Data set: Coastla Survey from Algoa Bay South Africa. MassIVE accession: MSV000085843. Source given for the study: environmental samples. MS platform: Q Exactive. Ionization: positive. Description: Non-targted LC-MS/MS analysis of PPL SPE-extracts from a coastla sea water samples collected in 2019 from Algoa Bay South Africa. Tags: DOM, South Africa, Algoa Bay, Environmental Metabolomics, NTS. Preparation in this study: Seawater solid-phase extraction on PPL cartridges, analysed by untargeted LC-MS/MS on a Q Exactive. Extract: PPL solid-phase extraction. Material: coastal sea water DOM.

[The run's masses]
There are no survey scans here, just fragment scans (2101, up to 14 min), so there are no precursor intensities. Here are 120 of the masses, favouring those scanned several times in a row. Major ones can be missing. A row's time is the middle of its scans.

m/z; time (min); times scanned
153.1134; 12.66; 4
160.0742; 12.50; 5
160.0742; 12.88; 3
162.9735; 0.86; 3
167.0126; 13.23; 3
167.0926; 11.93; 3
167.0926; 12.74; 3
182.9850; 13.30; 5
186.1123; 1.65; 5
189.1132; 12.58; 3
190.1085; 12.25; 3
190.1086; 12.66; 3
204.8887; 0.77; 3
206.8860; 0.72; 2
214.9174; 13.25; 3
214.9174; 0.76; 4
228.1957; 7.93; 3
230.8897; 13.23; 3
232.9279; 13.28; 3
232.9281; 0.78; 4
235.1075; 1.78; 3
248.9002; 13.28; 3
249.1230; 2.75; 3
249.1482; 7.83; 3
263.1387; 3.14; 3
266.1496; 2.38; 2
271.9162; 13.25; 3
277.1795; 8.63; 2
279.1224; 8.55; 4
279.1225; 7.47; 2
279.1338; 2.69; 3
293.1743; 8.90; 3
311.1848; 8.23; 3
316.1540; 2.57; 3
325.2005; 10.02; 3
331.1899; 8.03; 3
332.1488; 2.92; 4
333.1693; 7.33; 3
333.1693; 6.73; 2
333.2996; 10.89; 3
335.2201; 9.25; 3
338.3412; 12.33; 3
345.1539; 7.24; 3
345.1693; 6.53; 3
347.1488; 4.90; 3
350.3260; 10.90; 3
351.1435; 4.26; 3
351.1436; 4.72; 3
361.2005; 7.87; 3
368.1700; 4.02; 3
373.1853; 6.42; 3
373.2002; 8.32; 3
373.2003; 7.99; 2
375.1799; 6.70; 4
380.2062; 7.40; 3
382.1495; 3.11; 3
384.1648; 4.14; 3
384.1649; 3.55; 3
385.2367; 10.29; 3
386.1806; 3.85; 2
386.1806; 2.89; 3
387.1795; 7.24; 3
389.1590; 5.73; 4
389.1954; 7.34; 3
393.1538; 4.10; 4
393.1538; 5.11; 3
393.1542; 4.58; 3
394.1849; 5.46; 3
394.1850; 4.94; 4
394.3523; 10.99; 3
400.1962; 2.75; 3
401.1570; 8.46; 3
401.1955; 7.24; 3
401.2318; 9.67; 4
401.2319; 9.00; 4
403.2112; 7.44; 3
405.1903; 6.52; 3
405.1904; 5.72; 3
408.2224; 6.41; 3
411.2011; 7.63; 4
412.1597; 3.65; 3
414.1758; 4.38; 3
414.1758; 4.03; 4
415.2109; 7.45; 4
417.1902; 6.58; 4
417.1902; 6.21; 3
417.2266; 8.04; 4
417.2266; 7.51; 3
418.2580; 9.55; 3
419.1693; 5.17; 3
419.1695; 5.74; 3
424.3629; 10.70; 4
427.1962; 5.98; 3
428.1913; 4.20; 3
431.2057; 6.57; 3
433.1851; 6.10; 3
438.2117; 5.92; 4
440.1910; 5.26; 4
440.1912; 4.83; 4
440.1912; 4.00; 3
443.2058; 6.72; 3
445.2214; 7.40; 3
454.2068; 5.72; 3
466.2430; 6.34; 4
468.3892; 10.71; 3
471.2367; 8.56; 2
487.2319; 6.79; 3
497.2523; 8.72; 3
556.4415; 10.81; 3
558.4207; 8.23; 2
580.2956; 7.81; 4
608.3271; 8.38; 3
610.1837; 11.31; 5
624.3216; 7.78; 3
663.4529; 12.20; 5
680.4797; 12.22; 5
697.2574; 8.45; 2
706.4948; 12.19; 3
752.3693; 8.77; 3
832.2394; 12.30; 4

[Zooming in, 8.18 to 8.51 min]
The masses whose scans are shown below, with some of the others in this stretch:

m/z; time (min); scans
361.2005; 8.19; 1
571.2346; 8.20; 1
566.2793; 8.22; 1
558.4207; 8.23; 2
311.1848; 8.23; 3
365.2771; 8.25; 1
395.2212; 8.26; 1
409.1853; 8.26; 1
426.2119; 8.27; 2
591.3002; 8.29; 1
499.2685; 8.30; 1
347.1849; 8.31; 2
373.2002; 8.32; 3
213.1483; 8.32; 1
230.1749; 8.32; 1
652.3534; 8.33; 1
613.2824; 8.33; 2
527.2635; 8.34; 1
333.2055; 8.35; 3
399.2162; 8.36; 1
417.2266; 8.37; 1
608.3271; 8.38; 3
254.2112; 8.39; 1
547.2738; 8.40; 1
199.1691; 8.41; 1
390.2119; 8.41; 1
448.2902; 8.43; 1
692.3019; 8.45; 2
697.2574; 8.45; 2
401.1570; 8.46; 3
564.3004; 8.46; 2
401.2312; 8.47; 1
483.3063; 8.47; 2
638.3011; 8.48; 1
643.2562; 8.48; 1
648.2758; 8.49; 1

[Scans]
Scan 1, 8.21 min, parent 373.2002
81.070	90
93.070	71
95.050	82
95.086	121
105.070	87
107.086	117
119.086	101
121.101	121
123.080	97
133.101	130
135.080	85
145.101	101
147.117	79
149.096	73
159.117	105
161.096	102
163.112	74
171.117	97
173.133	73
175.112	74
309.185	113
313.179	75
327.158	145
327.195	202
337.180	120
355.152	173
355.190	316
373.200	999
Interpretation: Ion formula C22H29O5+; adduct and structure open. (p = 1.00).
Chance of each structure for C22H28O5 [M+H]+: meprednisone, CC1CC2C3CCC4=CC(=O)C=CC4(C)C3C(=O)CC2(C)C1(O)C(=O)CO, p=0.12 | not listed, p=0.88
Peak assignments: 81.070 C6H9+ | 93.070 C7H9+ | 95.050 C6H7O+ | 95.086 C7H11+ | 105.070 C8H9+ | 107.086 C8H11+ | 119.086 C9H11+ | 121.101 C9H13+ | 123.080 C8H11O+ | 133.101 C10H13+ | 135.080 C9H11O+ | 145.101 C11H13+ | 147.117 C11H15+ | 149.096 C10H13O+ | 159.117 C12H15+ | 161.096 C11H13O+ | 163.112 C11H15O+ | 171.117 C13H15+ | 173.133 C13H17+ | 175.112 C12H15O+ | 309.185 C21H25O2+ | 327.195 C21H27O3+ | 337.180 C22H25O3+ | 355.190 C22H27O4+ | 373.200 C22H29O5+ precursor

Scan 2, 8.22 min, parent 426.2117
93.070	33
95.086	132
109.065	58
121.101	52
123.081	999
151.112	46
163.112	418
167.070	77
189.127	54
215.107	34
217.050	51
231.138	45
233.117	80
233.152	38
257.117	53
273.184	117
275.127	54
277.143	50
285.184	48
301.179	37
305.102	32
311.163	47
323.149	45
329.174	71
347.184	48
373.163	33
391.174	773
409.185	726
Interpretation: Likely formula C21H28O8 ([M+NH4]+, ion C21H32NO8+). (p = 0.99).
Peak assignments: 95.086 C7H11+ | 109.065 C7H9O+ | 121.101 C9H13+ | 123.081 C8H11O+ | 151.112 C10H15O+ | 163.112 C11H15O+ | 167.070 C9H11O3+ | 189.127 C13H17O+ | 217.050 C12H9O4+ | 231.138 C15H19O2+ | 233.117 C14H17O3+ | 273.184 C18H25O2+ | 277.143 C16H21O4+ | 323.149 C17H23O6+ | 409.185 C21H29O8+

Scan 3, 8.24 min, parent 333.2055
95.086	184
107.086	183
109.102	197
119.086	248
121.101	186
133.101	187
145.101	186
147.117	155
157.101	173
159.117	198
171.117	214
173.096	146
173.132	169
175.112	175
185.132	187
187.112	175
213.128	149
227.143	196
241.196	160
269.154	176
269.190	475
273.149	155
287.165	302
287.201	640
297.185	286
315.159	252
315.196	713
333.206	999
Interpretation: Likely formula C20H28O4 ([M+H]+, ion C20H29O4+). (p = 0.87).
Peak assignments: 95.086 C7H11+ | 107.086 C8H11+ | 109.102 C8H13+ | 119.086 C9H11+ | 121.101 C9H13+ | 133.101 C10H13+ | 145.101 C11H13+ | 147.117 C11H15+ | 157.101 C12H13+ | 159.117 C12H15+ | 171.117 C13H15+ | 173.096 C12H13O+ | 173.132 C13H17+ | 175.112 C12H15O+ | 185.132 C14H17+ | 187.112 C13H15O+ | 213.128 C15H17O+ | 227.143 C16H19O+ | 241.196 C18H25+ | 269.154 C18H21O2+ | 269.190 C19H25O+ | 273.149 C17H21O3+ | 287.165 C18H23O3+ | 287.201 C19H27O2+ | 297.185 C20H25O2+ | 315.196 C20H27O3+ | 333.206 C20H29O4+ precursor

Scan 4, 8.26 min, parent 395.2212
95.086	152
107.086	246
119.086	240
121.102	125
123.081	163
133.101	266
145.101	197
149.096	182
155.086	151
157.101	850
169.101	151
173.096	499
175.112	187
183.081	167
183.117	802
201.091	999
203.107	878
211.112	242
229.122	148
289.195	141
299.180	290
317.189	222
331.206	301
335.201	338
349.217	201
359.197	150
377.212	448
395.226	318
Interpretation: Ion formula C25H31O4+; adduct and structure open. (p = 0.99).
Peak assignments: 95.086 C7H11+ | 107.086 C8H11+ | 119.086 C9H11+ | 121.102 C9H13+ | 123.081 C8H11O+ | 133.101 C10H13+ | 145.101 C11H13+ | 149.096 C10H13O+ | 155.086 C12H11+ | 157.101 C12H13+ | 169.101 C13H13+ | 173.096 C12H13O+ | 175.112 C12H15O+ | 183.081 C13H11O+ | 183.117 C14H15+ | 201.091 C13H13O2+ | 203.107 C13H15O2+ | 211.112 C15H15O+ | 289.195 C22H25+ | 299.180 C23H23+ | 331.206 C24H27O+ | 335.201 C23H27O2+ | 349.217 C24H29O2+ | 377.212 C25H29O3+ | 395.226 C25H31O4+ precursor

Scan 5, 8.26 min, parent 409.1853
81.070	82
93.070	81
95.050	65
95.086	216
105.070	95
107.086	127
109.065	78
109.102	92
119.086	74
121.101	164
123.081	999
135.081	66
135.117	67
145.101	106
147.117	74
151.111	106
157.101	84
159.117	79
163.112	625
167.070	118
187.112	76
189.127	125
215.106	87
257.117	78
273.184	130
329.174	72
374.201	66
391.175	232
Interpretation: Elutes with scan 2, and together they fit one molecule, C21H28O8, as [M+NH4]+ there and [M+H]+ here. So this ion is probably C21H29O8+.
Peak assignments: 81.070 C6H9+ | 93.070 C7H9+ | 95.050 C6H7O+ | 95.086 C7H11+ | 105.070 C8H9+ | 107.086 C8H11+ | 109.065 C7H9O+ | 109.102 C8H13+ | 119.086 C9H11+ | 121.101 C9H13+ | 123.081 C8H11O+ | 135.081 C9H11O+ | 135.117 C10H15+ | 145.101 C11H13+ | 147.117 C11H15+ | 151.111 C10H15O+ | 157.101 C12H13+ | 159.117 C12H15+ | 163.112 C11H15O+ | 167.070 C9H11O3+ | 187.112 C13H15O+ | 189.127 C13H17O+ | 215.106 C14H15O2+ | 257.117 C16H17O3+ | 391.175 C21H27O7+

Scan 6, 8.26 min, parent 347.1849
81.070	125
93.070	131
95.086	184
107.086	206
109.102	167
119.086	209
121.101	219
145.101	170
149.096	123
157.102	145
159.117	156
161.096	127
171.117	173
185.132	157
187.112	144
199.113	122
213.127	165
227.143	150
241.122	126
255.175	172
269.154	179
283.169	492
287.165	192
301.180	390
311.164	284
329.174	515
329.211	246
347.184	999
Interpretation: Ion formula C20H27O5+; adduct and structure open. (p = 1.00).
Peak assignments: 81.070 C6H9+ | 93.070 C7H9+ | 95.086 C7H11+ | 107.086 C8H11+ | 109.102 C8H13+ | 119.086 C9H11+ | 121.101 C9H13+ | 145.101 C11H13+ | 149.096 C10H13O+ | 157.102 C12H13+ | 159.117 C12H15+ | 161.096 C11H13O+ | 171.117 C13H15+ | 185.132 C14H17+ | 187.112 C13H15O+ | 199.113 C14H15O+ | 213.127 C15H17O+ | 227.143 C16H19O+ | 241.122 C16H17O2+ | 255.175 C18H23O+ | 269.154 C18H21O2+ | 283.169 C19H23O2+ | 287.165 C18H23O3+ | 301.180 C19H25O3+ | 311.164 C20H23O3+ | 329.174 C20H25O4+ | 347.184 C20H27O5+ precursor

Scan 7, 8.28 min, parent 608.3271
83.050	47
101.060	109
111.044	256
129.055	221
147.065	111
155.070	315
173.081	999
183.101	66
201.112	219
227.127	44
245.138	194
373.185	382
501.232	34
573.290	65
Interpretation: Likely formula C28H46O13 ([M+NH4]+, ion C28H50NO13+). (p = 0.98). Likely class: Carboxylic acids and derivatives.
Chance of each structure for C28H46O13 [M+NH4]+: O=C(O)CCCCC(=O)OCCCCOC(=O)CCCCC(=O)OCCCCOC(=O)CCCCC(=O)OCCO (in silico), p=0.19 | not listed, p=0.81
Peak assignments: 83.050 C5H7O+ | 101.060 C5H9O2+ | 111.044 C6H7O2+ | 129.055 C6H9O3+ | 147.065 C6H11O4+ | 155.070 C8H11O3+ | 173.081 C8H13O4+ | 183.101 C10H15O3+ | 201.112 C10H17O4+ | 227.127 C12H19O4+ | 245.138 C12H21O5+ | 373.185 C18H29O8+ | 573.290 C28H45O12+

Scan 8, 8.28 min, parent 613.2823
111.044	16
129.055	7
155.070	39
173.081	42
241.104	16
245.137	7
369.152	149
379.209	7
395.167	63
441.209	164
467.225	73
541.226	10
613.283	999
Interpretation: Comes out with scan 7, and together they fit one molecule, C28H46O13, as [M+NH4]+ there and [M+Na]+ here. So this ion is probably C28H46NaO13+.
Peak assignments: 111.044 C6H7O2+ | 129.055 C6H9O3+ | 155.070 C8H11O3+ | 173.081 C8H13O4+ | 241.104 C10H18NaO5+ | 245.137 C10H22NaO5+ | 369.152 C16H26NaO8+ | 379.209 C19H32NaO6+ | 395.167 C18H28NaO8+ | 441.209 C20H34NaO9+ | 467.225 C22H36NaO9+ | 541.226 C24H38NaO12+ | 613.283 C28H46NaO13+ precursor

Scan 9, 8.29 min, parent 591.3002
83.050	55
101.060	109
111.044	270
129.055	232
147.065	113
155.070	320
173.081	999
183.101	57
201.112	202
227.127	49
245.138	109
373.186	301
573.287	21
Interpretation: Likely formula C28H46O13 ([M+H]+, ion C28H47O13+). (p = 0.92). Likely class: Carboxylic acids and derivatives.
Peak assignments: 83.050 C5H7O+ | 101.060 C5H9O2+ | 111.044 C6H7O2+ | 129.055 C6H9O3+ | 147.065 C6H11O4+ | 155.070 C8H11O3+ | 173.081 C8H13O4+ | 183.101 C10H15O3+ | 201.112 C10H17O4+ | 245.138 C12H21O5+ | 373.186 C18H29O8+

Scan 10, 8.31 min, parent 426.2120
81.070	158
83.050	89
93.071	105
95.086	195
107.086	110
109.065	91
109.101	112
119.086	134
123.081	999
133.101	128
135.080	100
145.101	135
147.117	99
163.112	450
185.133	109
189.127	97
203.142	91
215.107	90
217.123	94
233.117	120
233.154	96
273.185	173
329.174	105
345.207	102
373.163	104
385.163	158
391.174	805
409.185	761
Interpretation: Likely formula C21H28O8 ([M+NH4]+, ion C21H32NO8+). (p = 0.95).
Peak assignments: 81.070 C6H9+ | 83.050 C5H7O+ | 93.071 C7H9+ | 95.086 C7H11+ | 107.086 C8H11+ | 109.065 C7H9O+ | 109.101 C8H13+ | 119.086 C9H11+ | 123.081 C8H11O+ | 133.101 C10H13+ | 135.080 C9H11O+ | 145.101 C11H13+ | 147.117 C11H15+ | 163.112 C11H15O+ | 185.133 C14H17+ | 189.127 C13H17O+ | 203.142 C14H19O+ | 215.107 C14H15O2+ | 217.123 C14H17O2+ | 233.117 C14H17O3+ | 233.154 C15H21O2+ | 273.185 C18H25O2+

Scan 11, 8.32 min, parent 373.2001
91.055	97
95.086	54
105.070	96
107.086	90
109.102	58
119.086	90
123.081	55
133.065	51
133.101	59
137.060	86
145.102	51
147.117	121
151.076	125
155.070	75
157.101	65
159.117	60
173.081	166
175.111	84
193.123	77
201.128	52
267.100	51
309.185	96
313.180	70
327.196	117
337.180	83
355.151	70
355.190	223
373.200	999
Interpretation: Ion formula C22H29O5+; adduct and structure open. (p = 0.99).
Peak assignments: 91.055 C7H7+ | 95.086 C7H11+ | 105.070 C8H9+ | 107.086 C8H11+ | 109.102 C8H13+ | 119.086 C9H11+ | 123.081 C8H11O+ | 133.065 C9H9O+ | 133.101 C10H13+ | 137.060 C8H9O2+ | 145.102 C11H13+ | 147.117 C11H15+ | 151.076 C9H11O2+ | 155.070 C8H11O3+ | 157.101 C12H13+ | 159.117 C12H15+ | 173.081 C8H13O4+ | 175.111 C12H15O+ | 193.123 C12H17O2+ | 201.128 C14H17O+ | 309.185 C21H25O2+ | 313.180 C20H25O3+ | 327.196 C21H27O3+ | 337.180 C22H25O3+ | 355.190 C22H27O4+ | 373.200 C22H29O5+ precursor

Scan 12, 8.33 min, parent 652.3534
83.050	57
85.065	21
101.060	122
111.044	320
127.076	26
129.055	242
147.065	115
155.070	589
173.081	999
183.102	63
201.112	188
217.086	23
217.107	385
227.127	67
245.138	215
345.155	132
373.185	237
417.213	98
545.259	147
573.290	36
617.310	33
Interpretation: Likely formula C30H50O14 ([M+NH4]+, ion C30H54NO14+). (p = 0.92). Likely class: Carboxylic acids and derivatives.
Peak assignments: 83.050 C5H7O+ | 101.060 C5H9O2+ | 111.044 C6H7O2+ | 129.055 C6H9O3+ | 147.065 C6H11O4+ | 155.070 C8H11O3+ | 173.081 C8H13O4+ | 183.102 C10H15O3+ | 201.112 C10H17O4+ | 217.107 C10H17O5+ | 227.127 C12H19O4+ | 245.138 C12H21O5+ | 345.155 C16H25O8+ | 373.185 C18H29O8+ | 417.213 C20H33O9+

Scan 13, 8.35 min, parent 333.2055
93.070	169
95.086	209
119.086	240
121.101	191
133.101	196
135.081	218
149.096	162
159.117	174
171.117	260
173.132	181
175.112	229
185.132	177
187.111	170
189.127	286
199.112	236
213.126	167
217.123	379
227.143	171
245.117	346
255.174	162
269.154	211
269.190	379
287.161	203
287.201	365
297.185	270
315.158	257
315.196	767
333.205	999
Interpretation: Likely formula C20H28O4 ([M+H]+, ion C20H29O4+). (p = 0.84).
Peak assignments: 93.070 C7H9+ | 95.086 C7H11+ | 119.086 C9H11+ | 121.101 C9H13+ | 133.101 C10H13+ | 135.081 C9H11O+ | 149.096 C10H13O+ | 159.117 C12H15+ | 171.117 C13H15+ | 173.132 C13H17+ | 175.112 C12H15O+ | 185.132 C14H17+ | 187.111 C13H15O+ | 189.127 C13H17O+ | 199.112 C14H15O+ | 217.123 C14H17O2+ | 227.143 C16H19O+ | 245.117 C15H17O3+ | 255.174 C18H23O+ | 269.154 C18H21O2+ | 269.190 C19H25O+ | 287.201 C19H27O2+ | 297.185 C20H25O2+ | 315.196 C20H27O3+ | 333.205 C20H29O4+ precursor

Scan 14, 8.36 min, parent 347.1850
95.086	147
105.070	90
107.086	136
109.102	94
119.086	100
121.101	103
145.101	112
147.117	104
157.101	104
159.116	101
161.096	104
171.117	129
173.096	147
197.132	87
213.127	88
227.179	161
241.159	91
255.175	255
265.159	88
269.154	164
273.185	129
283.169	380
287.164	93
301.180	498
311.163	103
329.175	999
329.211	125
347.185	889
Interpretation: Ion formula C20H27O5+; adduct and structure open. (p = 1.00).
Peak assignments: 95.086 C7H11+ | 105.070 C8H9+ | 107.086 C8H11+ | 109.102 C8H13+ | 119.086 C9H11+ | 121.101 C9H13+ | 145.101 C11H13+ | 147.117 C11H15+ | 157.101 C12H13+ | 159.116 C12H15+ | 161.096 C11H13O+ | 171.117 C13H15+ | 173.096 C12H13O+ | 197.132 C15H17+ | 213.127 C15H17O+ | 227.179 C17H23+ | 241.159 C17H21O+ | 255.175 C18H23O+ | 265.159 C19H21O+ | 269.154 C18H21O2+ | 273.185 C18H25O2+ | 283.169 C19H23O2+ | 287.164 C18H23O3+ | 301.180 C19H25O3+ | 329.175 C20H25O4+ | 347.185 C20H27O5+ precursor

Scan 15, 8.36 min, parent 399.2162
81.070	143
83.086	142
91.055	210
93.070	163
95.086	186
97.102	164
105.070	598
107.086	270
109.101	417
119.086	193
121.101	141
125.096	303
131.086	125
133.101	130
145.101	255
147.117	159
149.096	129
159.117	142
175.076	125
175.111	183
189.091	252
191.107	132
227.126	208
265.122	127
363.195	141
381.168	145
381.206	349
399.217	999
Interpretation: Ion formula C24H31O5+; adduct and structure open. (p = 0.99).
Peak assignments: 81.070 C6H9+ | 83.086 C6H11+ | 91.055 C7H7+ | 93.070 C7H9+ | 95.086 C7H11+ | 97.102 C7H13+ | 105.070 C8H9+ | 107.086 C8H11+ | 109.101 C8H13+ | 119.086 C9H11+ | 121.101 C9H13+ | 125.096 C8H13O+ | 131.086 C10H11+ | 133.101 C10H13+ | 145.101 C11H13+ | 147.117 C11H15+ | 149.096 C10H13O+ | 159.117 C12H15+ | 175.076 C11H11O2+ | 175.111 C12H15O+ | 189.091 C12H13O2+ | 191.107 C12H15O2+ | 265.122 C18H17O2+ | 363.195 C24H27O3+ | 381.206 C24H29O4+ | 399.217 C24H31O5+ precursor

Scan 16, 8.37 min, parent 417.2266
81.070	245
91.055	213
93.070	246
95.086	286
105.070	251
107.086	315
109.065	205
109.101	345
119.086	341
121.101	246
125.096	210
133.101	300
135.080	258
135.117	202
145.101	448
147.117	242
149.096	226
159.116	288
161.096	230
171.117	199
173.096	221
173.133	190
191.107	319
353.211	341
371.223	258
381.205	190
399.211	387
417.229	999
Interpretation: Ion formula C24H33O6+; adduct and structure open. (p = 1.00).
Peak assignments: 81.070 C6H9+ | 91.055 C7H7+ | 93.070 C7H9+ | 95.086 C7H11+ | 105.070 C8H9+ | 107.086 C8H11+ | 109.065 C7H9O+ | 109.101 C8H13+ | 119.086 C9H11+ | 121.101 C9H13+ | 125.096 C8H13O+ | 133.101 C10H13+ | 135.080 C9H11O+ | 135.117 C10H15+ | 145.101 C11H13+ | 147.117 C11H15+ | 149.096 C10H13O+ | 159.116 C12H15+ | 161.096 C11H13O+ | 171.117 C13H15+ | 173.096 C12H13O+ | 173.133 C13H17+ | 191.107 C12H15O2+ | 353.211 C23H29O3+ | 371.223 C23H31O4+ | 417.229 C24H33O6+ precursor

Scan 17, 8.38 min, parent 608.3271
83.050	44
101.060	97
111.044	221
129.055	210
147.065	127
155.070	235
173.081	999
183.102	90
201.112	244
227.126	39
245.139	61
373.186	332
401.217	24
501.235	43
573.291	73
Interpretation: Likely formula C28H46O13 ([M+NH4]+, ion C28H50NO13+). (p = 0.98). Likely class: Carboxylic acids and derivatives.
Chance of each structure for C28H46O13 [M+NH4]+: O=C(O)CCCCC(=O)OCCCCOC(=O)CCCCC(=O)OCCCCOC(=O)CCCCC(=O)OCCO (in silico), p=0.19 | not listed, p=0.81
Peak assignments: 83.050 C5H7O+ | 101.060 C5H9O2+ | 111.044 C6H7O2+ | 129.055 C6H9O3+ | 147.065 C6H11O4+ | 155.070 C8H11O3+ | 173.081 C8H13O4+ | 183.102 C10H15O3+ | 201.112 C10H17O4+ | 245.139 C12H21O5+ | 373.186 C18H29O8+ | 573.291 C28H45O12+

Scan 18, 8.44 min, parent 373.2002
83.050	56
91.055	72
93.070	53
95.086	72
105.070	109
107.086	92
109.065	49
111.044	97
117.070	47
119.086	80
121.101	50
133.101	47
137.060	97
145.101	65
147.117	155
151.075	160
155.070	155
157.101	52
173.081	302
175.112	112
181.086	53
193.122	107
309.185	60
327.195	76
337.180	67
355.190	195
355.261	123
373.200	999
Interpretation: Ion formula C22H29O5+; adduct and structure open. (p = 0.99).
Peak assignments: 83.050 C5H7O+ | 91.055 C7H7+ | 93.070 C7H9+ | 95.086 C7H11+ | 105.070 C8H9+ | 107.086 C8H11+ | 109.065 C7H9O+ | 111.044 C6H7O2+ | 117.070 C9H9+ | 119.086 C9H11+ | 121.101 C9H13+ | 133.101 C10H13+ | 137.060 C8H9O2+ | 145.101 C11H13+ | 147.117 C11H15+ | 151.075 C9H11O2+ | 155.070 C8H11O3+ | 157.101 C12H13+ | 173.081 C8H13O4+ | 175.112 C12H15O+ | 181.086 C10H13O3+ | 193.122 C12H17O2+ | 309.185 C21H25O2+ | 327.195 C21H27O3+ | 337.180 C22H25O3+ | 355.190 C22H27O4+ | 373.200 C22H29O5+ precursor

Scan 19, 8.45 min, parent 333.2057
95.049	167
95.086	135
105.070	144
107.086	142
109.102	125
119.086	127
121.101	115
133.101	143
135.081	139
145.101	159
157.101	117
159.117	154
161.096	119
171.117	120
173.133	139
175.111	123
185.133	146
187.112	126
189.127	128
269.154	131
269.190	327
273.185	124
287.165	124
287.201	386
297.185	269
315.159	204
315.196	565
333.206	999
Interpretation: Likely formula C20H28O4 ([M+H]+, ion C20H29O4+). (p = 0.86).
Peak assignments: 95.049 C6H7O+ | 95.086 C7H11+ | 105.070 C8H9+ | 107.086 C8H11+ | 109.102 C8H13+ | 119.086 C9H11+ | 121.101 C9H13+ | 133.101 C10H13+ | 135.081 C9H11O+ | 145.101 C11H13+ | 157.101 C12H13+ | 159.117 C12H15+ | 161.096 C11H13O+ | 171.117 C13H15+ | 173.133 C13H17+ | 185.133 C14H17+ | 187.112 C13H15O+ | 189.127 C13H17O+ | 269.154 C18H21O2+ | 269.190 C19H25O+ | 273.185 C18H25O2+ | 287.165 C18H23O3+ | 287.201 C19H27O2+ | 297.185 C20H25O2+ | 315.196 C20H27O3+ | 333.206 C20H29O4+ precursor

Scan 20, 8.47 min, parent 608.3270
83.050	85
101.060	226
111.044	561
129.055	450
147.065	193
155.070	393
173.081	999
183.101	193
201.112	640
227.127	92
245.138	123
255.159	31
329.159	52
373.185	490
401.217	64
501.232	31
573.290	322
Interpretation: Likely formula C28H46O13 ([M+NH4]+, ion C28H50NO13+). (p = 0.98). Likely class: Carboxylic acids and derivatives.
Chance of each structure for C28H46O13 [M+NH4]+: O=C(O)CCCCC(=O)OCCCCOC(=O)CCCCC(=O)OCCCCOC(=O)CCCCC(=O)OCCO (in silico), p=0.19 | not listed, p=0.81
Peak assignments: 83.050 C5H7O+ | 101.060 C5H9O2+ | 111.044 C6H7O2+ | 129.055 C6H9O3+ | 147.065 C6H11O4+ | 155.070 C8H11O3+ | 173.081 C8H13O4+ | 183.101 C10H15O3+ | 201.112 C10H17O4+ | 227.127 C12H19O4+ | 245.138 C12H21O5+ | 329.159 C16H25O7+ | 373.185 C18H29O8+ | 401.217 C20H33O8+ | 573.290 C28H45O12+

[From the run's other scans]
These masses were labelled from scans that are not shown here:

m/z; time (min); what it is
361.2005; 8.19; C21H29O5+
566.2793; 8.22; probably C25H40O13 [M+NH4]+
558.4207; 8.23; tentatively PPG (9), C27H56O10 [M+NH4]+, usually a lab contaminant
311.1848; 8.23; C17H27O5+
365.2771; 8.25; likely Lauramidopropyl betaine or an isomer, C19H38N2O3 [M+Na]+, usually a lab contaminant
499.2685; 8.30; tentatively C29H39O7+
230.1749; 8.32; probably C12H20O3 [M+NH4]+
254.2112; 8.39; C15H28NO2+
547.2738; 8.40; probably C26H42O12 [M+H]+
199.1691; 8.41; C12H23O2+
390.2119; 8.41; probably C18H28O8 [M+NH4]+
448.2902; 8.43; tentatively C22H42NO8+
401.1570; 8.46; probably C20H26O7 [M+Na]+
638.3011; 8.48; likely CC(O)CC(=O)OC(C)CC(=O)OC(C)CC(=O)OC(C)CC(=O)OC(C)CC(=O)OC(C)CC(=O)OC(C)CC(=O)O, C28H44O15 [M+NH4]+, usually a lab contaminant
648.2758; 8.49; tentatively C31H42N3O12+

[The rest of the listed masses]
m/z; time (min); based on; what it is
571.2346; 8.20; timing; probably [M+Na]+ of the molecule that gives 566.2793 (C25H40O13)
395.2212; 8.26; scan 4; C25H31O4+
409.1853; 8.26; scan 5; probably C21H28O8 [M+H]+
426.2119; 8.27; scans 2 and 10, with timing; probably [M+NH4]+ of the molecule that gives 409.1853 (C21H28O8)
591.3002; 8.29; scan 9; probably C28H46O13 [M+H]+
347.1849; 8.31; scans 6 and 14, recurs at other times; C20H27O5+ (perhaps background, or a peak's tail)
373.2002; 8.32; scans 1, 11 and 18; C22H29O5+
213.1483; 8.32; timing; probably [M+H]+ of the molecule that gives 230.1749 (C12H20O3)
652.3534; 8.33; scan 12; probably C30H50O14 [M+NH4]+
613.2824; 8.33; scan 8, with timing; probably [M+Na]+ of the molecule that gives 591.3002 (C28H46O13)
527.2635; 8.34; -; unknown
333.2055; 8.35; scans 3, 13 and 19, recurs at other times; probably C20H28O4 [M+H]+ (perhaps background, or a peak's tail)
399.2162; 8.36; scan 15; C24H31O5+
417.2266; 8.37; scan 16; C24H33O6+
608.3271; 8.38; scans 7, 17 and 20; probably C28H46O13 [M+NH4]+
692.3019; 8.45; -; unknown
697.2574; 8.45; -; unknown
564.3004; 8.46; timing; probably [M+NH4]+ of the molecule that gives 547.2738 (C26H42O12)
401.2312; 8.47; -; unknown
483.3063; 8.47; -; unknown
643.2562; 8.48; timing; probably [M+Na]+ of the molecule that gives 638.3011 (C28H44O15), usually a lab contaminant

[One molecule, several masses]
- At 8.22 min, 2 masses probably come from one molecule, C25H40O13: 566.2793 [M+NH4]+ and 571.2346 [M+Na]+.
- At 8.26 min, 2 masses probably come from one molecule, C21H28O8: 409.1853 [M+H]+ and 426.2119 [M+NH4]+.
- At 8.29 min, 2 masses probably come from one molecule, C28H46O13: 591.3002 [M+H]+ and 613.2824 [M+Na]+.
- At 8.32 min, 2 masses probably come from one molecule, C12H20O3: 230.1749 [M+NH4]+ and 213.1483 [M+H]+.
- At 8.40 min, 2 masses probably come from one molecule, C26H42O12: 547.2738 [M+H]+ and 564.3004 [M+NH4]+.
- At 8.48 min, 2 masses probably come from one molecule, likely CC(O)CC(=O)OC(C)CC(=O)OC(C)CC(=O)OC(C)CC(=O)OC(C)CC(=O)OC(C)CC(=O)OC(C)CC(=O)O (C28H44O15), usually a lab contaminant: 638.3011 [M+NH4]+ and 643.2562 [M+Na]+.